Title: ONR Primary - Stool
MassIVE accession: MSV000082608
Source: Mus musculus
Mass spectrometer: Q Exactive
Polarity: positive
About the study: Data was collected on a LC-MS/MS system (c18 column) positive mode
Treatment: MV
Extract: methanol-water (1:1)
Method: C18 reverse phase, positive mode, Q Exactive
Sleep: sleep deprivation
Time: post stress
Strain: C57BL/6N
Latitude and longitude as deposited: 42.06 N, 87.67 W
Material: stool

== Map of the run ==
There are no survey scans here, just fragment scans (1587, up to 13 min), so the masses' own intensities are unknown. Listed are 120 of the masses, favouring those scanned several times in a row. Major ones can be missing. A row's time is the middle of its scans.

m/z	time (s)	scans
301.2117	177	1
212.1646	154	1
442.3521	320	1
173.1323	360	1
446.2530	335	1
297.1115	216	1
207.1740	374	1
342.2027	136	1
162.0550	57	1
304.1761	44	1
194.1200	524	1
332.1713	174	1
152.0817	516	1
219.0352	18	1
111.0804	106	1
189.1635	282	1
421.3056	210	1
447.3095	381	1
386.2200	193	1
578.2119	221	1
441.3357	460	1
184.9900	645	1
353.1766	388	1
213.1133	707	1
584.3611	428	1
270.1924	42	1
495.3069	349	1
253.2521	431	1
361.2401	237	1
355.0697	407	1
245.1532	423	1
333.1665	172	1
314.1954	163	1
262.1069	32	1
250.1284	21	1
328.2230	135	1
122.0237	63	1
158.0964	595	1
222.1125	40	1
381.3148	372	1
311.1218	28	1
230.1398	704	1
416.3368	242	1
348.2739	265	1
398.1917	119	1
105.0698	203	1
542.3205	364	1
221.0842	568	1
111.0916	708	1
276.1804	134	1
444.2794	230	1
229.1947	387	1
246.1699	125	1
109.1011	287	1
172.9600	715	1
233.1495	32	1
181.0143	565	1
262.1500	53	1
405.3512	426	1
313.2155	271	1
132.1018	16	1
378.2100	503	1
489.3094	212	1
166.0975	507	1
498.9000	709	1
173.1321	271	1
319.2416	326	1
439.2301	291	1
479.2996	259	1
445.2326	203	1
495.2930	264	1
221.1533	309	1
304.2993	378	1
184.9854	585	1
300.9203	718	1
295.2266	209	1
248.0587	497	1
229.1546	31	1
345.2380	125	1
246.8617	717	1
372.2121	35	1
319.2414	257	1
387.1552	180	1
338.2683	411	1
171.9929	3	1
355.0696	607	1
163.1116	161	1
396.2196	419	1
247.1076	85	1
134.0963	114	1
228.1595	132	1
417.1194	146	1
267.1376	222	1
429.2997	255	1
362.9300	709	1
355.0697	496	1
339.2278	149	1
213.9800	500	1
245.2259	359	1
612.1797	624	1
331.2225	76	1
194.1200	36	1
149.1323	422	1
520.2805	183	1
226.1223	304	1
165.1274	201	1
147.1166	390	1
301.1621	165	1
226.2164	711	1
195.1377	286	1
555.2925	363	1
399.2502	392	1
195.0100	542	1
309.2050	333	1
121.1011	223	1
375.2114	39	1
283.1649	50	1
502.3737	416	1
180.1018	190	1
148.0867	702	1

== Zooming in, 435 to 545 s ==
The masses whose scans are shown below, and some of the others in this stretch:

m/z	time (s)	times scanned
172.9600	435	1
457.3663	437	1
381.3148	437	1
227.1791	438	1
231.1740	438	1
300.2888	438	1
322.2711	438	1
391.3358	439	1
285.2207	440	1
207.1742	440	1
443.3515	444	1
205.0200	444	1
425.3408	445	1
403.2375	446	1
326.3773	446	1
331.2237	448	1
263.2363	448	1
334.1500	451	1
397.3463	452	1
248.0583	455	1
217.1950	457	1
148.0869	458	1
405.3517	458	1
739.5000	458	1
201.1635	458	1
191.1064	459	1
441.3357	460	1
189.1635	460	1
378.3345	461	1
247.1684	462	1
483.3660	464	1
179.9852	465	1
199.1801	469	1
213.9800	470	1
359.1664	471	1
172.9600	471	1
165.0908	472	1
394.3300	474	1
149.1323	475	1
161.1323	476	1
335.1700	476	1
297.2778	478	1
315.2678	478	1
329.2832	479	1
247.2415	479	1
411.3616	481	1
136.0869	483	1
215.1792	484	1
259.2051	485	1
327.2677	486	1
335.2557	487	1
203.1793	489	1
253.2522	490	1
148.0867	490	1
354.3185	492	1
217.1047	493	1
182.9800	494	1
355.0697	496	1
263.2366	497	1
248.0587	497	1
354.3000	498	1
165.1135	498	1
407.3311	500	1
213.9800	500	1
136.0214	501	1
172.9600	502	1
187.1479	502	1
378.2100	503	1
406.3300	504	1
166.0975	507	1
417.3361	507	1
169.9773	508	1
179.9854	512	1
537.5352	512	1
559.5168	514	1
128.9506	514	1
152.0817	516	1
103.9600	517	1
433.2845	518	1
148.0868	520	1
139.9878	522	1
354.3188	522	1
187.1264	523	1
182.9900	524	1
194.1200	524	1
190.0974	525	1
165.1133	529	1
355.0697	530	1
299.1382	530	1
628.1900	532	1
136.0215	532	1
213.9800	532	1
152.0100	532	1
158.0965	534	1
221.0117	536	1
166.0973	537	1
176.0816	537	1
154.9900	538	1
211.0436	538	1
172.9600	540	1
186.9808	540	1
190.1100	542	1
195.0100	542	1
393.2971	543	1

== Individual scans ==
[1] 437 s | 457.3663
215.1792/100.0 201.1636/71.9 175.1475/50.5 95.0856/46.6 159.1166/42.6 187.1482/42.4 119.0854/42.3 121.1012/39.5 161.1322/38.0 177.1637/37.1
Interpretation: Ion C30H49O3+, likely [M+H]+ of C30H48O3; structure open. Likely class: Prenol lipids.
Peak formulas, by exact mass: 215.1792: C16H23+ | 201.1636: C15H21+ | 187.1482: C14H19+ | 177.1637: C13H21+ | 175.1475: C13H19+ | 161.1322: C12H17+ | 159.1166: C12H15+ | 121.1012: C9H13+ | 119.0854: C9H11+ | 95.0856: C7H11+

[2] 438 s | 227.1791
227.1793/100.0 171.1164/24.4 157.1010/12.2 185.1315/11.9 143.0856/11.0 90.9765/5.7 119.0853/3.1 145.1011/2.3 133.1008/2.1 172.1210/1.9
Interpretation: Ion formula C17H23+; adduct and structure open.
Peak formulas, by exact mass: 227.1793: C17H23+ precursor | 185.1315: C14H17+ (C3H6 lost) | 171.1164: C13H15+ (C4H8 lost) | 157.1010: C12H13+ (C5H10 lost) | 145.1011: C11H13+ (C6H10 lost) | 143.0856: C11H11+ (C6H12 lost) | 133.1008: C10H13+ (C7H10 lost) | 119.0853: C9H11+

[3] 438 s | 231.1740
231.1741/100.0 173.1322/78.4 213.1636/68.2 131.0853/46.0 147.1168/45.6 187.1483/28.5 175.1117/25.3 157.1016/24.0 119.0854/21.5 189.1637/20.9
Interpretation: Ion formula C16H23O+; adduct and structure open.
Peak formulas, by exact mass: 231.1741: C16H23O+ precursor | 213.1636: C16H21+ (H2O lost) | 189.1637: C14H21+ (C2H2O lost) | 187.1483: C14H19+ (C2H4O lost) | 175.1117: C12H15O+ (C4H8 lost) | 173.1322: C13H17+ (C3H6O lost) | 157.1016: C12H13+ (C4H10O lost) | 147.1168: C11H15+ (C5H8O lost) | 131.0853: C10H11+ | 119.0854: C9H11+

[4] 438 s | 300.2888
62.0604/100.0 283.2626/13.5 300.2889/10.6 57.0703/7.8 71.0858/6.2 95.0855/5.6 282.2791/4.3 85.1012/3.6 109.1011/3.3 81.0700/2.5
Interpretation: Level 2: Palmitoylethanolamide | C18H37NO2 | [M+H]+ | CCCCCCCCCCCCCCCC(=O)NCCO The spectrum does not place double bonds or branches. Class: Carboximidic acids and derivatives.
Peak formulas, by exact mass: 300.2889: C18H38NO2+ precursor | 283.2626: C18H35O2+ (NH3 lost) | 282.2791: C18H36NO+ (H2O lost) | 109.1011: C8H13+ | 95.0855: C7H11+ | 85.1012: C6H13+ | 81.0700: C6H9+ | 71.0858: C5H11+ | 62.0604: C2H8NO+ | 57.0703: C4H9+

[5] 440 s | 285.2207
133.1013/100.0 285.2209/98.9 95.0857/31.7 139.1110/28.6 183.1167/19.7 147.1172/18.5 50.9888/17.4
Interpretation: Ion formula C20H29O+; adduct and structure open. Likely class: Prenol lipids.
Peak formulas, by exact mass: 285.2209: C20H29O+ precursor | 183.1167: C14H15+ | 147.1172: C11H15+ | 139.1110: C9H15O+ | 133.1013: C10H13+ | 95.0857: C7H11+

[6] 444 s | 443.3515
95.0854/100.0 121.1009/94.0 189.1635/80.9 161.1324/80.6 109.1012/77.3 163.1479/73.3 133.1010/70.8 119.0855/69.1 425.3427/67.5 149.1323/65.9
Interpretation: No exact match. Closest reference: 22-Hydoxy-2-hopen-1-one, CC(C)(O)C1CCC2(C)C1CCC1(C)C2CCC2C3(C)C(=O)C=CC(C)(C)C3CCC21C ([M+H]+ 441.3727), shifted by +1.9793 (+O -CH2). That gives C29H46O3 ([M+H]+). The scaffold is a hypothesis.
Peak formulas, by exact mass: 425.3427: C29H45O2+ (H2O lost) | 189.1635: C14H21+ | 163.1479: C12H19+ | 161.1324: C12H17+ | 149.1323: C11H17+ | 133.1010: C10H13+ | 121.1009: C9H13+ | 119.0855: C9H11+ | 109.1012: C8H13+ | 95.0854: C7H11+

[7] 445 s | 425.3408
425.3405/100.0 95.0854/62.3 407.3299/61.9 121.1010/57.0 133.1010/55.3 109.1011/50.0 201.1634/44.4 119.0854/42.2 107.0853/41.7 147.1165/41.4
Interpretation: Comes out with scan 6, and the two masses fit one molecule, C29H46O3, as [M+H]+ there and [M+H-H2O]+ here. That would make the ion C29H45O2+.
Peak formulas, by exact mass: 425.3405: C29H45O2+ precursor | 407.3299: C29H43O+ (H2O lost) | 201.1634: C15H21+ | 147.1165: C11H15+ | 133.1010: C10H13+ | 121.1010: C9H13+ | 119.0854: C9H11+ | 109.1011: C8H13+ | 107.0853: C8H11+ | 95.0854: C7H11+

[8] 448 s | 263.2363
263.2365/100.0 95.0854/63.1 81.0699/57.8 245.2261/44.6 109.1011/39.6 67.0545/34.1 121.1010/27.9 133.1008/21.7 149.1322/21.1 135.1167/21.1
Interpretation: Ion formula C18H31O+; adduct and structure open. Likely class: Fatty Acyls.
Peak formulas, by exact mass: 263.2365: C18H31O+ precursor | 245.2261: C18H29+ (H2O lost) | 149.1322: C11H17+ | 135.1167: C10H15+ | 133.1008: C10H13+ | 121.1010: C9H13+ | 109.1011: C8H13+ | 95.0854: C7H11+ | 81.0699: C6H9+ | 67.0545: C5H7+

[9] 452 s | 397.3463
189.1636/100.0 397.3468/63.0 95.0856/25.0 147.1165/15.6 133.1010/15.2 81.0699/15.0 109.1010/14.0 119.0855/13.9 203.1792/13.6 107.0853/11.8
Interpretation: Ion formula C28H45O+; adduct and structure open.
Peak formulas, by exact mass: 397.3468: C28H45O+ precursor | 203.1792: C15H23+ | 189.1636: C14H21+ | 147.1165: C11H15+ | 133.1010: C10H13+ | 119.0855: C9H11+ | 109.1010: C8H13+ | 107.0853: C8H11+ | 95.0856: C7H11+ | 81.0699: C6H9+

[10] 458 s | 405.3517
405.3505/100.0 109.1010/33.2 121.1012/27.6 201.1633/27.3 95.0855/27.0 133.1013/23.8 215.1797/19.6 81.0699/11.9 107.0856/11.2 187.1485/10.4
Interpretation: Ion formula C30H45+; adduct and structure open.
Peak formulas, by exact mass: 405.3505: C30H45+ precursor | 215.1797: C16H23+ | 201.1633: C15H21+ | 187.1485: C14H19+ | 133.1013: C10H13+ | 121.1012: C9H13+ | 109.1010: C8H13+ | 107.0856: C8H11+ | 95.0855: C7H11+ | 81.0699: C6H9+

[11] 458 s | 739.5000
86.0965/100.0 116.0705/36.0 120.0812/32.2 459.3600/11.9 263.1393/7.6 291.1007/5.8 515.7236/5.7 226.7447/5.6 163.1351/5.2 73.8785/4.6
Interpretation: Ion C42H67N4O7+, likely [M+H]+ of C42H66N4O7; structure open. Likely class: Carboxylic acids and derivatives.
Chance of each structure for C42H66N4O7 [M+H]+: CCCCCC=CCC=CCCCCCCCC(=O)NC(C(=O)NC(C(=O)NC(Cc1ccccc1)C(=O)N1CCCC1C(=O)O)C(C)CC)C(C)O (in silico) 0.18 | not listed 0.82
Peak formulas, by exact mass: 291.1007: C19H15O3+ | 263.1393: C14H19N2O3+ | 120.0812: C8H10N+ | 116.0705: C5H10NO2+ | 86.0965: C5H12N+

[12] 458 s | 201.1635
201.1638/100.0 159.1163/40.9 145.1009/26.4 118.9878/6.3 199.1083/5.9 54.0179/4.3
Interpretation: Ion formula C15H21+; adduct and structure open.
Peak formulas, by exact mass: 201.1638: C15H21+ precursor | 159.1163: C12H15+ (C3H6 lost) | 145.1009: C11H13+ (C4H8 lost)

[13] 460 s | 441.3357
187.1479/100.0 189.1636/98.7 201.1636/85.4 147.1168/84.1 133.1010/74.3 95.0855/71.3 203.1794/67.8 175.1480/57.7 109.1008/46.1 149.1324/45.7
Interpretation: Ion formula C29H45O3+; adduct and structure open.
Peak formulas, by exact mass: 203.1794: C15H23+ | 201.1636: C15H21+ | 189.1636: C14H21+ | 187.1479: C14H19+ | 175.1480: C13H19+ | 149.1324: C11H17+ | 147.1168: C11H15+ | 133.1010: C10H13+ | 109.1008: C8H13+ | 95.0855: C7H11+

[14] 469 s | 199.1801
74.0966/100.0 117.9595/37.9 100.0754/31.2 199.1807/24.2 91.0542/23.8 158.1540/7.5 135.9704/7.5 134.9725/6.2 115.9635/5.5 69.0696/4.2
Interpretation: Ion C11H23N2O+, likely [M+H]+ of C11H22N2O; structure open. Likely class: Organic carbonic acids and derivatives.
Chance of each structure for C11H22N2O [M+H]+: 3-cyclohexyl-1,1-diethylurea, CCN(CC)C(=O)NC1CCCCC1 0.38 | not listed 0.62
Peak formulas, by exact mass: 199.1807: C11H23N2O+ precursor | 158.1540: C9H20NO+ (C2H3N lost) | 100.0754: C5H10NO+ (C6H13N lost) | 91.0542: C7H7+ | 74.0966: C4H12N+ | 69.0696: C5H9+

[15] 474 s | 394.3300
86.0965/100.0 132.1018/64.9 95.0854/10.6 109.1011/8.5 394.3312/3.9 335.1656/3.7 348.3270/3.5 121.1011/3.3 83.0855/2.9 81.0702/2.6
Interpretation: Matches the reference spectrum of FA 18:2 amide of leucine: C24H43NO3, ion [M+H]+. (N-acyl amide).
Peak formulas, by exact mass: 394.3312: C24H44NO3+ precursor | 348.3270: C23H42NO+ (CH2O2 lost) | 132.1018: C6H14NO2+ | 121.1011: C9H13+ | 109.1011: C8H13+ | 95.0854: C7H11+ | 86.0965: C5H12N+ | 83.0855: C6H11+ | 81.0702: C6H9+

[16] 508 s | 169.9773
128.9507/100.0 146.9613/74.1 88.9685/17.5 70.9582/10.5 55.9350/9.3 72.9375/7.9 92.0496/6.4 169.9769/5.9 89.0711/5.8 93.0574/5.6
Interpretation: Likely inorganic or metal-containing ion.

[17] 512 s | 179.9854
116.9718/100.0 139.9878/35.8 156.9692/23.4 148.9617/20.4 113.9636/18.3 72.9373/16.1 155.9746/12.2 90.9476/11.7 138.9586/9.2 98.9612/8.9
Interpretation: Probably not a sample metabolite as such: iron adduct ion, FeC5H6N3O+.

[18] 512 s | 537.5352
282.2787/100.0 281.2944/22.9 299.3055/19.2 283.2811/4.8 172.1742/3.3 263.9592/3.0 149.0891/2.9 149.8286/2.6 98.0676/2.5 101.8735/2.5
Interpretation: Tentatively N-[2-(hexadecanoylamino)ethyl]hexadecanamide, CCCCCCCCCCCCCCCC(=O)NCCNC(=O)CCCCCCCCCCCCCCC or a related isomer (C34H68N2O2, [M+H]+). Likely class: Fatty Acyls.
Peak formulas, by exact mass: 299.3055: C18H39N2O+ | 282.2787: C18H36NO+ | 281.2944: C18H37N2+

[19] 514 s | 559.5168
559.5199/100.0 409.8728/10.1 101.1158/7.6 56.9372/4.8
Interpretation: Ion formula C34H68N2NaO2+; adduct and structure open. Another ion of the same compound would help confirm this.

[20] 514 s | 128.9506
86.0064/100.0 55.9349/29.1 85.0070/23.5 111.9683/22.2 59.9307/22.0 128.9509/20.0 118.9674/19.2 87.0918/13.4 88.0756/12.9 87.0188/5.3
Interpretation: Likely inorganic or metal-containing ion. A better scan would help confirm this.

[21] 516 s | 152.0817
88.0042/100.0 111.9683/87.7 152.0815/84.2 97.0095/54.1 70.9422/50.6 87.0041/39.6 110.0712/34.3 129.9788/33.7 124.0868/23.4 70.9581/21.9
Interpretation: Best ion formula, uncertain: C7H10N3O+. Much of the strong signal is not assigned to this ion.

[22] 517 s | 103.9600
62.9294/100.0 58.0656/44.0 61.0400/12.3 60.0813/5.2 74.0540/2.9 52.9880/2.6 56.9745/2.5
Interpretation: Likely inorganic or metal-containing ion.

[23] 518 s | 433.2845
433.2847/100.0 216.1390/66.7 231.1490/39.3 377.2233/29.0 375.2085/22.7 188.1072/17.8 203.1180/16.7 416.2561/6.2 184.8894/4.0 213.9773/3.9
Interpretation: [M+H]+ of C28H36N2O2, probably CCOc1ccc2c(c1)C(C)=CC(C)(C)N2c1cc(OCC)cc2c1NC(C)(C)C=C2C. Likely class: Quinolines and derivatives.
Chance of each structure for C28H36N2O2 [M+H]+: CCOc1ccc2c(c1)C(C)=CC(C)(C)N2c1cc(OCC)cc2c1NC(C)(C)C=C2C 0.78 | CCOc1ccc2c(c1)C(C)=CC(C)(C)N2c1c(OCC)ccc2c1C(C)=CC(C)(C)N2 0.04 | not listed 0.18
Peak formulas, by exact mass: 433.2847: C28H37N2O2+ precursor | 416.2561: C28H34NO2+ (NH3 lost) | 377.2233: C24H29N2O2+ (C4H8 lost) | 231.1490: C14H19N2O+ | 216.1390: C14H18NO+ | 203.1180: C12H15N2O+ | 188.1072: C12H14NO+

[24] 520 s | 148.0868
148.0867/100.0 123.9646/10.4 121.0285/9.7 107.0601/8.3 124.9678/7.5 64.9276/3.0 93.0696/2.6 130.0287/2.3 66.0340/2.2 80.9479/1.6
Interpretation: Best ion formula, uncertain: C8H10N3+.

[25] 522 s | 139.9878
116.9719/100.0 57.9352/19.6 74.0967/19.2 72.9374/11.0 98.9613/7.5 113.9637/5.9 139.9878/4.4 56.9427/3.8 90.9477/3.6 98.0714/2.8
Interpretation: Likely inorganic or metal-containing ion.

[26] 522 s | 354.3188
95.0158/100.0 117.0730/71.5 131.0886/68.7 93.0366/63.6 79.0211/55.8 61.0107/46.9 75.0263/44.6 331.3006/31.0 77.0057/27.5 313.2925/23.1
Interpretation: Formula: undetermined. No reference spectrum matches.

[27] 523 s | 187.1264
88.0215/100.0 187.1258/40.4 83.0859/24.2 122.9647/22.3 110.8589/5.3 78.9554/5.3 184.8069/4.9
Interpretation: [M+H]+ of C9H18N2S; best candidate, uncertain: 3-cyclohexyl-1,1-dimethylthiourea, CN(C)C(=S)NC1CCCCC1.
Chance of each structure for C9H18N2S [M+H]+: 3-cyclohexyl-1,1-dimethylthiourea, CN(C)C(=S)NC1CCCCC1 0.62 | not listed 0.38
Peak formulas, by exact mass: 187.1258: C9H19N2S+ precursor | 88.0215: C3H6NS+ (C6H13N lost) | 83.0859: C6H11+

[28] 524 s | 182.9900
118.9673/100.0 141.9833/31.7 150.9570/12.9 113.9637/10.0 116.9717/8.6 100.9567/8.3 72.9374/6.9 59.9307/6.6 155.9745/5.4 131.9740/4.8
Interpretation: Likely inorganic or metal-containing ion.

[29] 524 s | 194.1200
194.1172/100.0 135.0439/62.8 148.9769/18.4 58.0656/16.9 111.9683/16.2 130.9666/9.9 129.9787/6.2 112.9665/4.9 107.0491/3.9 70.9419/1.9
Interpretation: Ion C11H16NO2+, likely [M+H]+ of C11H15NO2; structure open.
Chance of each structure for C11H15NO2 [M+H]+: Butyl 4-aminobenzoate, CCCCOC(=O)c1ccc(N)cc1 0.07 | CNC(C)Cc1cccc(C(=O)O)c1 (in silico) 0.03 | 1,3-Benzodioxolylbutanamine, CCC(N)Cc1ccc2c(c1)OCO2 0.03 | not listed 0.87
Peak formulas, by exact mass: 194.1172: C11H16NO2+ precursor | 135.0439: C8H7O2+ (C3H9N lost) | 107.0491: C7H7O+ (C4H9NO lost) | 58.0656: C3H8N+

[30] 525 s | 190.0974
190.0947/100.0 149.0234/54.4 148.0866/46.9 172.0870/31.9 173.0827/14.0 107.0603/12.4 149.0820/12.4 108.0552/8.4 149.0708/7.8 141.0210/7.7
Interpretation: Precursor loses H2O to 172.0870, C2H2O to 148.0866. By mass alone: 149.0820 C7H9N4+, 148.0866 C8H10N3+, 108.0552 C5H6N3+, 107.0603 C6H7N2+. Formula: undetermined. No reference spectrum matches.

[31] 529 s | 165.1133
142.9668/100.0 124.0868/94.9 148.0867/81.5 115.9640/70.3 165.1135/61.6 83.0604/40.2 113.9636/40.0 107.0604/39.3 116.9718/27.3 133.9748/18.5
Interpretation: Best ion formula, uncertain: C8H13N4+.

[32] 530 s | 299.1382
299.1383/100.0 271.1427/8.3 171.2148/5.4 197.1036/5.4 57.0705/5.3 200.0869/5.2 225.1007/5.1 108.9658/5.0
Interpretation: Ion formula C17H19N2O3+; adduct and structure open. A better scan would help confirm this.

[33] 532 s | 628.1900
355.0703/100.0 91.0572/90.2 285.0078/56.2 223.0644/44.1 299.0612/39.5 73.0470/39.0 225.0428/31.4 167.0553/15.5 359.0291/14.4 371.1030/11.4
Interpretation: Likely siloxane background ion.

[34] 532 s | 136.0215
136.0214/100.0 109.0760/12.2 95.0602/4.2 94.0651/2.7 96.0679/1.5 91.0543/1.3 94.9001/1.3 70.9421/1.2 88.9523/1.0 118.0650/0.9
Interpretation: Best ion formula, uncertain: C7H6NS+. A better scan would help confirm this.

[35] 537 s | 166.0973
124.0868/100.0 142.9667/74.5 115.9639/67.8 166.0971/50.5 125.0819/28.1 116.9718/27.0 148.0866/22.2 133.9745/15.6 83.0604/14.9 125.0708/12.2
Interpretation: Ion C8H12N3O+, likely [M+H]+ of C8H11N3O; structure open.

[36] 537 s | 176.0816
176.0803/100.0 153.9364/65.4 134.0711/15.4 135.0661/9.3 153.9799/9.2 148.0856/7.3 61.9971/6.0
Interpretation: Ion formula C9H10N3O+; adduct and structure open. A better scan would help confirm this.

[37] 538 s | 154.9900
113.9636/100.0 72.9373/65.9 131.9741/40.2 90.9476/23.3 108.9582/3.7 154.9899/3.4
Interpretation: Likely inorganic or metal-containing ion.

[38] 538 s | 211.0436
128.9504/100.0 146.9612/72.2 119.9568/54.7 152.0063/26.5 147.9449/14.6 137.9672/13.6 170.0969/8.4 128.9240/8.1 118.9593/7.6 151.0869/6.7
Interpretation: Likely inorganic or metal-containing ion.

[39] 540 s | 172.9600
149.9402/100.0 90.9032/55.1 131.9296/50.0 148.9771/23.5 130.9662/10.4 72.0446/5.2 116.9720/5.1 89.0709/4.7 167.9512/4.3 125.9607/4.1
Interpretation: Likely inorganic or metal-containing ion.

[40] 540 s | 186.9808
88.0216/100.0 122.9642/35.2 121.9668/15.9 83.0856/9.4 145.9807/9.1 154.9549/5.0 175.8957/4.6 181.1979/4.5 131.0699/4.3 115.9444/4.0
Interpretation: Precursor loses CH2O2 + H2O to 122.9642. Formula: undetermined. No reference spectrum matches.

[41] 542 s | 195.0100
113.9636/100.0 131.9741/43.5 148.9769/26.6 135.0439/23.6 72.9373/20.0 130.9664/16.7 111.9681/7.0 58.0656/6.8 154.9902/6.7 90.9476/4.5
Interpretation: Likely inorganic or metal-containing ion.

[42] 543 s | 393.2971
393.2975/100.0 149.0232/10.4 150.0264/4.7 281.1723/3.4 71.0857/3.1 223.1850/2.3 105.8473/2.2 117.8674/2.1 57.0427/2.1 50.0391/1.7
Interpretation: Ion formula C22H42NaO4+; adduct and structure open.

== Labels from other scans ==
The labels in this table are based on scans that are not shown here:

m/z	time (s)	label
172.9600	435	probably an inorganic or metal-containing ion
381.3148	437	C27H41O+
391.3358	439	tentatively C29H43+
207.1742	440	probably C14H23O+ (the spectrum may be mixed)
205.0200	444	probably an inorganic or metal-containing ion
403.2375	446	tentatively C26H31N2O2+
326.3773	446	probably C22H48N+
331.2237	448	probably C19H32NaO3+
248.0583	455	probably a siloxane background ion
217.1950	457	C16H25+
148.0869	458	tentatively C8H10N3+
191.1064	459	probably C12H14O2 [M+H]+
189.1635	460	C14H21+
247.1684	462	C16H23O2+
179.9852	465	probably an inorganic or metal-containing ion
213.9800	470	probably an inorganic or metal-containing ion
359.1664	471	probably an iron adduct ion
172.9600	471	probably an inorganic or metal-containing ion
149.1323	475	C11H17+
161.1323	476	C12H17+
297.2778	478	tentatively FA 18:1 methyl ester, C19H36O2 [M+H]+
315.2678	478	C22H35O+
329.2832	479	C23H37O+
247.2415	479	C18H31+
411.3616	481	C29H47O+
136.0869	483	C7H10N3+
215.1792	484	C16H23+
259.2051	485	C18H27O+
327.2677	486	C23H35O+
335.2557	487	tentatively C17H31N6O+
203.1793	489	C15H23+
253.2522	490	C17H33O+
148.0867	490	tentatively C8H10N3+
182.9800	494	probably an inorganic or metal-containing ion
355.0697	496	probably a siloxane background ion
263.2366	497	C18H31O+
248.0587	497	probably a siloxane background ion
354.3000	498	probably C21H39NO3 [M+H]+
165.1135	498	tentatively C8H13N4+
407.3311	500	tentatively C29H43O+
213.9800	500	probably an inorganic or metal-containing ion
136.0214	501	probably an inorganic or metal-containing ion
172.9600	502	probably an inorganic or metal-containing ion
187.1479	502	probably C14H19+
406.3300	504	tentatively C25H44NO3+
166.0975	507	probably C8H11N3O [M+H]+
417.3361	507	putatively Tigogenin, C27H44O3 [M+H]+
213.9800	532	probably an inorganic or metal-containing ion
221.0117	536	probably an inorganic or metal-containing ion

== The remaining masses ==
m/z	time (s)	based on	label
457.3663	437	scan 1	probably C30H48O3 [M+H]+
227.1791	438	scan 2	C17H23+
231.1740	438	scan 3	C16H23O+
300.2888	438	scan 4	putatively Palmitoylethanolamide or an isomer, C18H37NO2 [M+H]+
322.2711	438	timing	probably [M+Na]+ of the molecule that gives 300.2888 (putatively Palmitoylethanolamide or an isomer)
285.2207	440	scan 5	C20H29O+
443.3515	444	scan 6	probably C29H46O3 [M+H]+
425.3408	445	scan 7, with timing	probably [M+H-H2O]+ of the molecule that gives 443.3515 (C29H46O3)
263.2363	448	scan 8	C18H31O+
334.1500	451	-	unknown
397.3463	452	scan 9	C28H45O+
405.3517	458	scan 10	C30H45+
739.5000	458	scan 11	probably C42H66N4O7 [M+H]+
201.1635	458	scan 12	C15H21+
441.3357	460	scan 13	C29H45O3+
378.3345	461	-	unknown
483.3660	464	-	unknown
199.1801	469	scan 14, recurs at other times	probably C11H22N2O [M+H]+ (perhaps background, or a peak's tail)
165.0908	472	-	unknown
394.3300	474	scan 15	putatively FA 18:2 amide of leucine, C24H43NO3 [M+H]+
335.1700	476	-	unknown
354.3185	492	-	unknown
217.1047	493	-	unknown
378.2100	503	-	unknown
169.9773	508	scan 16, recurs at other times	probably an inorganic or metal-containing ion (perhaps background, or a peak's tail)
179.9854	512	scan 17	probably an iron adduct ion
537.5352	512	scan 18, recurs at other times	tentatively N-[2-(hexadecanoylamino)ethyl]hexadecanamide or an isomer, C34H68N2O2 [M+H]+, usually a lab contaminant (perhaps background, or a peak's tail)
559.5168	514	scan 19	probably C34H68N2NaO2+
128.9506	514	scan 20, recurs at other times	probably an inorganic or metal-containing ion (perhaps background, or a peak's tail)
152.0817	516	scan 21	tentatively C7H10N3O+ (the spectrum may be mixed)
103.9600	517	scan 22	probably an inorganic or metal-containing ion
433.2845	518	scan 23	likely CCOc1ccc2c(c1)C(C)=CC(C)(C)N2c1cc(OCC)cc2c1NC(C)(C)C=C2C, C28H36N2O2 [M+H]+, usually a lab contaminant
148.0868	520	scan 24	tentatively C8H10N3+
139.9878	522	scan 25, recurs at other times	probably an inorganic or metal-containing ion (perhaps background, or a peak's tail)
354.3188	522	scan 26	unknown
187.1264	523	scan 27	tentatively 3-cyclohexyl-1,1-dimethylthiourea, C9H18N2S [M+H]+
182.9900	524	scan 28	probably an inorganic or metal-containing ion
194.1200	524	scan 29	probably C11H15NO2 [M+H]+
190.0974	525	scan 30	unknown
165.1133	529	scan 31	tentatively C8H13N4+
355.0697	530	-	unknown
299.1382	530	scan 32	probably C17H19N2O3+
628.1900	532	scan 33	probably a siloxane background ion
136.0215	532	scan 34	tentatively C7H6NS+
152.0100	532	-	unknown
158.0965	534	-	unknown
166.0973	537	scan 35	probably C8H11N3O [M+H]+
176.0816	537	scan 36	probably C9H10N3O+
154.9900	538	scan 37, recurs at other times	probably an inorganic or metal-containing ion (perhaps background, or a peak's tail)
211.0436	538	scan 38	probably an inorganic or metal-containing ion
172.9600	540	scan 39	probably an inorganic or metal-containing ion
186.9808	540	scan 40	unknown
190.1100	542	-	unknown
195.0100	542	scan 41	probably an inorganic or metal-containing ion
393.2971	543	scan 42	probably C22H42NaO4+

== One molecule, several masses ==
- At 438 s, 2 masses probably come from one molecule, putatively Palmitoylethanolamide or an isomer (C18H37NO2): 300.2888 [M+H]+ and 322.2711 [M+Na]+.
- At 444 s, 2 masses probably come from one molecule, C29H46O3: 443.3515 [M+H]+ and 425.3408 [M+H-H2O]+.